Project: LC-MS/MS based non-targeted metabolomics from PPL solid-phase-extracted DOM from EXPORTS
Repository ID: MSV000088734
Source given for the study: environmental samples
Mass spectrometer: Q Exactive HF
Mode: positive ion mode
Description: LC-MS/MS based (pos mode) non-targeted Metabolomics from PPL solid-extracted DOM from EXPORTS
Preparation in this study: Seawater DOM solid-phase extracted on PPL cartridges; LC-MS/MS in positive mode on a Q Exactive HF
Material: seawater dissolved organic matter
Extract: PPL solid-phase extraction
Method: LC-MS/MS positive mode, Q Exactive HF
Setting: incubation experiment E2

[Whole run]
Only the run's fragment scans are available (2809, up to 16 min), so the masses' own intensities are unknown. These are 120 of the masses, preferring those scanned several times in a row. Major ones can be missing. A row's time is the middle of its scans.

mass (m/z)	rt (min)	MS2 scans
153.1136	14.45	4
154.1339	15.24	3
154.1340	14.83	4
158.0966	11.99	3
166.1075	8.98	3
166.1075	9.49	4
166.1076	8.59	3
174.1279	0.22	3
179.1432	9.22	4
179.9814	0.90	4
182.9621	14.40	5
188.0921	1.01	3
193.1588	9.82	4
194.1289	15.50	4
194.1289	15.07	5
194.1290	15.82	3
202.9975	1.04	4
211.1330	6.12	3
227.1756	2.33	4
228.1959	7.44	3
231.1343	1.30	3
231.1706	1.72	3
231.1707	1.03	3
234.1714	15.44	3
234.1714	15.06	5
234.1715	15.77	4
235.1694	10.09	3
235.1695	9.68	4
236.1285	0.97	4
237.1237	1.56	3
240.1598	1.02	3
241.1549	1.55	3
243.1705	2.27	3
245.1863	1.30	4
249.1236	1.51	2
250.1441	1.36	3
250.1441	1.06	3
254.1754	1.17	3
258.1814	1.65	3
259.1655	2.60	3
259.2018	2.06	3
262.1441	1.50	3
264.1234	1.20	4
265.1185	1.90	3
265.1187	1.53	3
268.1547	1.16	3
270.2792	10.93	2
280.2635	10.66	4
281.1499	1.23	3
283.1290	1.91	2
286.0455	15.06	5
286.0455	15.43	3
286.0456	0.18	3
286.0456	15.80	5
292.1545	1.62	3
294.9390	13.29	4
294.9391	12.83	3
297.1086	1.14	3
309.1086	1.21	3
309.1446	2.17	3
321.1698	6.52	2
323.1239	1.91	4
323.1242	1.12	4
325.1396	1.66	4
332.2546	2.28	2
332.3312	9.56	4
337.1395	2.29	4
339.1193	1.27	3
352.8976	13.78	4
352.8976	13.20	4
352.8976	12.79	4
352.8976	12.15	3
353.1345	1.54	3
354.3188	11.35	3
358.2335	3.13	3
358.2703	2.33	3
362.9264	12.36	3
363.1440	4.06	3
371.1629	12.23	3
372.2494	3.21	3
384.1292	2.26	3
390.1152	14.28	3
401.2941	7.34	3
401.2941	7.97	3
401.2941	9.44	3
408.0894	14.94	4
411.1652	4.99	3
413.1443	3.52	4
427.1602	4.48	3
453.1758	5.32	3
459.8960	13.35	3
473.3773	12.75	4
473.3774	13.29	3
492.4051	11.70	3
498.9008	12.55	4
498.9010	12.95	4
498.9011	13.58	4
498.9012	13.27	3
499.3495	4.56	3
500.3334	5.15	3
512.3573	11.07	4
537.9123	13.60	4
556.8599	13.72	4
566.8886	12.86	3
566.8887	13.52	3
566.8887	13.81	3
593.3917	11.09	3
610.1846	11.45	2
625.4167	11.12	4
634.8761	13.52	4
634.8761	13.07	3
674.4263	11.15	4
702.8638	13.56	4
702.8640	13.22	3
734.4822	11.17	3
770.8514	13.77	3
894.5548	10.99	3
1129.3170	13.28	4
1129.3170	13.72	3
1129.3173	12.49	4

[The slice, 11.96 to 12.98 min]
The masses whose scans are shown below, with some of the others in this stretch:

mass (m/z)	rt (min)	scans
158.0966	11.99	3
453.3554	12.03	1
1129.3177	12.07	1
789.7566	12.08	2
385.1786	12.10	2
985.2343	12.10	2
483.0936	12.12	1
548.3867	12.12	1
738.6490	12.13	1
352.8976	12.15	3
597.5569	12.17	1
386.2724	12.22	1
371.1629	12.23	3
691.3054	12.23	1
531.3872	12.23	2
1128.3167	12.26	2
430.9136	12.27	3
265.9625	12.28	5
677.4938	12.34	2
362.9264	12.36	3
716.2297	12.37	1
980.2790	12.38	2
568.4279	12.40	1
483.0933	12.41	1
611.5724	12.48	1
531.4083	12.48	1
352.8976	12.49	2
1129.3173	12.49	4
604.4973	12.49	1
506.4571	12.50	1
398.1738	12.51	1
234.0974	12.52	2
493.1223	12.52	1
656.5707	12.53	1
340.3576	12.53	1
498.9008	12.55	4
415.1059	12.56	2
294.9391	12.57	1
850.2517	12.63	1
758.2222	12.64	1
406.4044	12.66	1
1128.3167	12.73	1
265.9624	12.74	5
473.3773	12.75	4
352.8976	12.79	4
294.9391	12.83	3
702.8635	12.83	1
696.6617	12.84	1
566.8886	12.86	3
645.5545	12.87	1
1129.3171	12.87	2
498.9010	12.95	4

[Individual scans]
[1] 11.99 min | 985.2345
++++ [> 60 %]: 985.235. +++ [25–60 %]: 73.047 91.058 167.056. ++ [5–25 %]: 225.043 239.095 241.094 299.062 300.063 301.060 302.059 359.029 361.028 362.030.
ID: No annotation.

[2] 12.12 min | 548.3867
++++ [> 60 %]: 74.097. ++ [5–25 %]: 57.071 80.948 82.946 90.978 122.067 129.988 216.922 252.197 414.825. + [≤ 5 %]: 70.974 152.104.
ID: By mass alone: 74.097 C4H12N+, 57.071 C4H9+.

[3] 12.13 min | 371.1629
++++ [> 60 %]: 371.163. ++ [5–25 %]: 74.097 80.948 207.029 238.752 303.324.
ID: Likely siloxane background ion. A better scan would help confirm this. Estimated probability 0.93.

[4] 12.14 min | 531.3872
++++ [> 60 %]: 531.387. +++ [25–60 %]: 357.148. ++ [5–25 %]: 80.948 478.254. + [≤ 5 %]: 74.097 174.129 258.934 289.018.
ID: By mass alone: 174.129 C12H16N+, 74.097 C4H12N+.

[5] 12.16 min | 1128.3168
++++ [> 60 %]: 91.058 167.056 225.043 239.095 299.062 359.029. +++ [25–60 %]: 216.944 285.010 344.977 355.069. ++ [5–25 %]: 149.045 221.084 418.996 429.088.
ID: Likely siloxane background ion. Estimated probability 0.95.

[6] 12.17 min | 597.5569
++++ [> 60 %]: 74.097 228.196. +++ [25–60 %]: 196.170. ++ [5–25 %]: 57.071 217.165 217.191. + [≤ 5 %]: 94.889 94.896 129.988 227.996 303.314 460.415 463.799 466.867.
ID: Candidate ion formulas, none certain: C36H73N2O4+ 0.84. Top candidate: [M+H]+ of C36H72N2O4. If C36H73N2O4+: peaks explained: 228.196 C13H26NO2+, 217.191 C11H25N2O2+, 196.170 C12H22NO+, 74.097 C4H12N+, 57.071 C4H9+.

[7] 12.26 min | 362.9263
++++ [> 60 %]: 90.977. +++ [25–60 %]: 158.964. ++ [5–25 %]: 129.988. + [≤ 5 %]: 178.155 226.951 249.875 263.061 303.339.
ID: Likely salt cluster ion. Estimated probability 0.94.

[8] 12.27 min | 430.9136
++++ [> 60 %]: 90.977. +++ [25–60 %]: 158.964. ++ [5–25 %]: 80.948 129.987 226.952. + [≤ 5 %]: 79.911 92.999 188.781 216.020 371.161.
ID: Likely salt cluster ion. Estimated probability 0.84.

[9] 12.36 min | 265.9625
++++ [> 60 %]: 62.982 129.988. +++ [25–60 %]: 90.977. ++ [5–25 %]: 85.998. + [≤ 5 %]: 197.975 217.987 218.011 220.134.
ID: Likely inorganic or metal-containing ion. Estimated probability 0.80.

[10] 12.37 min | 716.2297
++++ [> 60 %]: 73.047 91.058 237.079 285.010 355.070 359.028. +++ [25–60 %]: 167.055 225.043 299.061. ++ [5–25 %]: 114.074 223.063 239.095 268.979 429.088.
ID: Likely siloxane background ion. Estimated probability 0.95.

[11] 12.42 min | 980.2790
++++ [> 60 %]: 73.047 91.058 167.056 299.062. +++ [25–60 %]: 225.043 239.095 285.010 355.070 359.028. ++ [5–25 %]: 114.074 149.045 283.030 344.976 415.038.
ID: Likely siloxane background ion. Estimated probability 0.95.

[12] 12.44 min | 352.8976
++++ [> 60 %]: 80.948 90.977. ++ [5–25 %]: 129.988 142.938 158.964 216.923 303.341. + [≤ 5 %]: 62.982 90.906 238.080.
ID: Likely inorganic or metal-containing ion. Estimated probability 0.80.

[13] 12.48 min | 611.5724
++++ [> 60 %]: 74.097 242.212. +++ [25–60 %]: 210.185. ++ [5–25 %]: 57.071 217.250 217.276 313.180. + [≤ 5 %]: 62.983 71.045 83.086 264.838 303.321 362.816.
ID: Formula only (level 4): ion C37H75N2O4+; adduct uncertain.
Assigned peaks:
  m/z 57.071 C4H9+
  m/z 74.097 C4H12N+
  m/z 210.185 C13H24NO+
  m/z 242.212 C14H28NO2+

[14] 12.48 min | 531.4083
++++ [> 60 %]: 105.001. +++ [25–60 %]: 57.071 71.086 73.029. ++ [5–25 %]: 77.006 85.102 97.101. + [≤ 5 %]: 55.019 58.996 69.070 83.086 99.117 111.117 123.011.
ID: [M+H]+ of C30H58O5S; probably CCCCCCCCCCCCOC(=O)CCSCCC(=O)OCCCCCCC(O)CCCCC or a near isomer. Estimated probability 0.87.
Assigned peaks:
  m/z 55.019 C3H3O+
  m/z 57.071 C4H9+
  m/z 69.070 C5H9+
  m/z 71.086 C5H11+
  m/z 73.029 C3H5O2+
  m/z 77.006 C2H5OS+
  m/z 85.102 C6H13+
  m/z 97.101 C7H13+
  m/z 105.001 C3H5O2S+
  m/z 123.011 C3H7O3S+

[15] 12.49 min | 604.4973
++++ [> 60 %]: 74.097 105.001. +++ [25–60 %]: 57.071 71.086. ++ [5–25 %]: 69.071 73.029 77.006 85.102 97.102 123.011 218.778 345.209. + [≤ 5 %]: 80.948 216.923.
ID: Best ion formula, uncertain: C34H70NO5S+. Estimated probability 0.64.
Assigned peaks:
  m/z 57.071 C4H9+
  m/z 69.071 C5H9+
  m/z 71.086 C5H11+
  m/z 73.029 C3H5O2+
  m/z 77.006 C2H5OS+
  m/z 85.102 C6H13+
  m/z 97.102 C7H13+
  m/z 105.001 C3H5O2S+
  m/z 123.011 C3H7O3S+

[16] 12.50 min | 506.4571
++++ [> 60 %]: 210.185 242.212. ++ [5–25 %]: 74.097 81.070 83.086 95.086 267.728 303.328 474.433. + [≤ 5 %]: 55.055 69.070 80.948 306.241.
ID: Ion C32H60NO3+, likely [M+H]+ of C32H59NO3; structure open. Estimated probability 0.84.
Assigned peaks:
  m/z 55.055 C4H7+
  m/z 69.070 C5H9+
  m/z 74.097 C4H12N+
  m/z 81.070 C6H9+
  m/z 83.086 C6H11+
  m/z 95.086 C7H11+
  m/z 210.185 C13H24NO+
  m/z 242.212 C14H28NO2+
  m/z 474.433 C31H56NO2+ (loss of CH4O)

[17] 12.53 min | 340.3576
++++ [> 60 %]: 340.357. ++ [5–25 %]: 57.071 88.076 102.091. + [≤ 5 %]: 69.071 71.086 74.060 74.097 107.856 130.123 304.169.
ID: [M+H]+ of C22H45NO; a weak lead is Docosanamide, CCCCCCCCCCCCCCCCCCCCCC(N)=O or something close to it. Estimated probability 0.61. Class: Fatty Acyls.
Assigned peaks:
  m/z 57.071 C4H9+
  m/z 69.071 C5H9+
  m/z 71.086 C5H11+
  m/z 74.060 C3H8NO+
  m/z 74.097 C4H12N+
  m/z 88.076 C4H10NO+
  m/z 102.091 C5H12NO+
  m/z 130.123 C7H16NO+
  m/z 340.357 precursor

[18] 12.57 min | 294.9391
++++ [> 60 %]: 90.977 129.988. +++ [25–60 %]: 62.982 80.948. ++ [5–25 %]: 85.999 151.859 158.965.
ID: Likely salt cluster ion. Estimated probability 0.80.

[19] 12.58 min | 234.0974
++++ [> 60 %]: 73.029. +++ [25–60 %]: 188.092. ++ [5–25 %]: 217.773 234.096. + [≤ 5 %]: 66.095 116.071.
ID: Ion C9H16NO6+, likely [M+H]+ of C9H15NO6; structure open. Estimated probability 0.82.
Assigned peaks:
  m/z 73.029 C3H5O2+
  m/z 188.092 C8H14NO4+ (loss of CH2O2)
  m/z 234.096 precursor
Candidates for C9H15NO6 [M+H]+, with the chance of each:
  11% COC(=O)C(O)CC(CC1OCCO1)=NO
  4% CC(O)CC(NC(=O)CCC(=O)O)C(=O)O (in silico)
  85% other

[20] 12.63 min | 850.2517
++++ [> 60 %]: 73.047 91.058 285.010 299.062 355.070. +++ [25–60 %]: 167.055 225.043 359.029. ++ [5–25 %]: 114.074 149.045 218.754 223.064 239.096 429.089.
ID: Likely siloxane background ion. Estimated probability 0.95.

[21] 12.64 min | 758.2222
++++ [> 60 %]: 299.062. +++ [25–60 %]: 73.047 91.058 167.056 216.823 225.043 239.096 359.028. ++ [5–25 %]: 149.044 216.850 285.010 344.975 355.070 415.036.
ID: Likely siloxane background ion. Estimated probability 0.95.

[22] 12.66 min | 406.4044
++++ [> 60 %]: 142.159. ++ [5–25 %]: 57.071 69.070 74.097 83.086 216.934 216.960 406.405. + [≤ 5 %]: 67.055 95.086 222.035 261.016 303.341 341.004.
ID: The ion is C27H52NO+. Estimated probability 0.97.
Assigned peaks:
  m/z 57.071 C4H9+
  m/z 69.070 C5H9+
  m/z 74.097 C4H12N+
  m/z 83.086 C6H11+
  m/z 95.086 C7H11+
  m/z 142.159 C9H20N+
  m/z 406.405 precursor
Candidates for C27H51NO [M+H]+, with the chance of each:
  11% N-nonyloctadeca-9,12-dienamide, CCCCCC=CCC=CCCCCCCCC(=O)NCCCCCCCCC
  89% other

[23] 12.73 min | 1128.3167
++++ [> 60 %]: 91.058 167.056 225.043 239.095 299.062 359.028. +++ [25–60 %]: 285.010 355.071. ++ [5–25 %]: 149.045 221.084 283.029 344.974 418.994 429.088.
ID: Likely siloxane background ion. Estimated probability 0.95.

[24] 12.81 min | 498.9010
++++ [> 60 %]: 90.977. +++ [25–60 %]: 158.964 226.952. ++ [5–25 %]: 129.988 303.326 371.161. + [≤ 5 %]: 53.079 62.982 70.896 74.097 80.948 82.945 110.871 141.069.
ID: Likely salt cluster ion. Estimated probability 0.96.

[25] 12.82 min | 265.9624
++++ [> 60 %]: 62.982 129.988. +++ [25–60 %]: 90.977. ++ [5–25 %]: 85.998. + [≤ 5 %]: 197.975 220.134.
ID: Likely inorganic or metal-containing ion. Estimated probability 0.80.

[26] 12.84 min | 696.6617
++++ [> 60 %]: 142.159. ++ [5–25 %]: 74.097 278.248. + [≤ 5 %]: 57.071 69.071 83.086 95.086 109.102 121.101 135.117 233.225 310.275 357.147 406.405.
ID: By mass alone: 142.159 C9H20N+, 74.097 C4H12N+. Candidate ion formulas, none certain: C42H86N3O4+ 0.13.

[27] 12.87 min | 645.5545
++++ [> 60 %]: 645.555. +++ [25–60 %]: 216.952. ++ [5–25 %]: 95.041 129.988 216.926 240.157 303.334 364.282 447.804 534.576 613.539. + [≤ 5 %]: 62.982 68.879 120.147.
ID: Likely inorganic or metal-containing ion. Estimated probability 0.65.

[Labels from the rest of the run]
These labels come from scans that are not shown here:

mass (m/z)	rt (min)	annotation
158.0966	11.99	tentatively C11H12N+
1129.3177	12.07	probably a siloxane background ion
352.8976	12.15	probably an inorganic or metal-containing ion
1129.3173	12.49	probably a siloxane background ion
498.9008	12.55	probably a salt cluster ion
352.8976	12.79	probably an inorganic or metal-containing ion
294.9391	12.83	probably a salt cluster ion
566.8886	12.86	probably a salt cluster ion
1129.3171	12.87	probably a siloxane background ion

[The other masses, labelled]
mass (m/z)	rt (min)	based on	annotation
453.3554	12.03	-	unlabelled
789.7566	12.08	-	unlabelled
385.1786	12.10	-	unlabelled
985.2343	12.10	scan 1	unlabelled
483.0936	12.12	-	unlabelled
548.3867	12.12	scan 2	unlabelled
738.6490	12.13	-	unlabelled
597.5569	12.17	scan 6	unlabelled
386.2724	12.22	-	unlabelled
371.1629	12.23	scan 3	probably a siloxane background ion
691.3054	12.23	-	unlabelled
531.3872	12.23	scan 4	unlabelled
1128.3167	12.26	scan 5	probably a siloxane background ion
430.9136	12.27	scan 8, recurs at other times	probably a salt cluster ion (perhaps background, or a peak's tail)
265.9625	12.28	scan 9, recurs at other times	probably an inorganic or metal-containing ion (perhaps background, or a peak's tail)
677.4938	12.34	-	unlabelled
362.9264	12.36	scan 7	probably a salt cluster ion
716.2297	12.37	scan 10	probably a siloxane background ion
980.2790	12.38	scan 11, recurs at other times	probably a siloxane background ion (perhaps background, or a peak's tail)
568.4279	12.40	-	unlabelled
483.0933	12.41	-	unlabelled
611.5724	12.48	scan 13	C37H75N2O4+
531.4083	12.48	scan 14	likely CCCCCCCCCCCCOC(=O)CCSCCC(=O)OCCCCCCC(O)CCCCC or an isomer, C30H58O5S [M+H]+, usually a lab contaminant
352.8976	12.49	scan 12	probably an inorganic or metal-containing ion
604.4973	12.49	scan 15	tentatively C34H70NO5S+
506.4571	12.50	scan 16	probably C32H59NO3 [M+H]+
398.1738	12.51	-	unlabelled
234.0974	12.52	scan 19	probably C9H15NO6 [M+H]+
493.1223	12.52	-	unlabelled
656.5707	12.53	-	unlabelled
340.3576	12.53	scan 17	tentatively Docosanamide or an isomer, C22H45NO [M+H]+, usually a lab contaminant
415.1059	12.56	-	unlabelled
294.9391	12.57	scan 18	probably a salt cluster ion
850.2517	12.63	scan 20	probably a siloxane background ion
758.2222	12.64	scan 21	probably a siloxane background ion
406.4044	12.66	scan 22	C27H52NO+
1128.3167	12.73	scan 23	probably a siloxane background ion
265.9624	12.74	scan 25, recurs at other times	probably an inorganic or metal-containing ion (perhaps background, or a peak's tail)
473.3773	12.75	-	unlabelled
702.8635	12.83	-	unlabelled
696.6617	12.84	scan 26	unlabelled
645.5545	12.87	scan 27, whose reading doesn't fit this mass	unlabelled
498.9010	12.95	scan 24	probably a salt cluster ion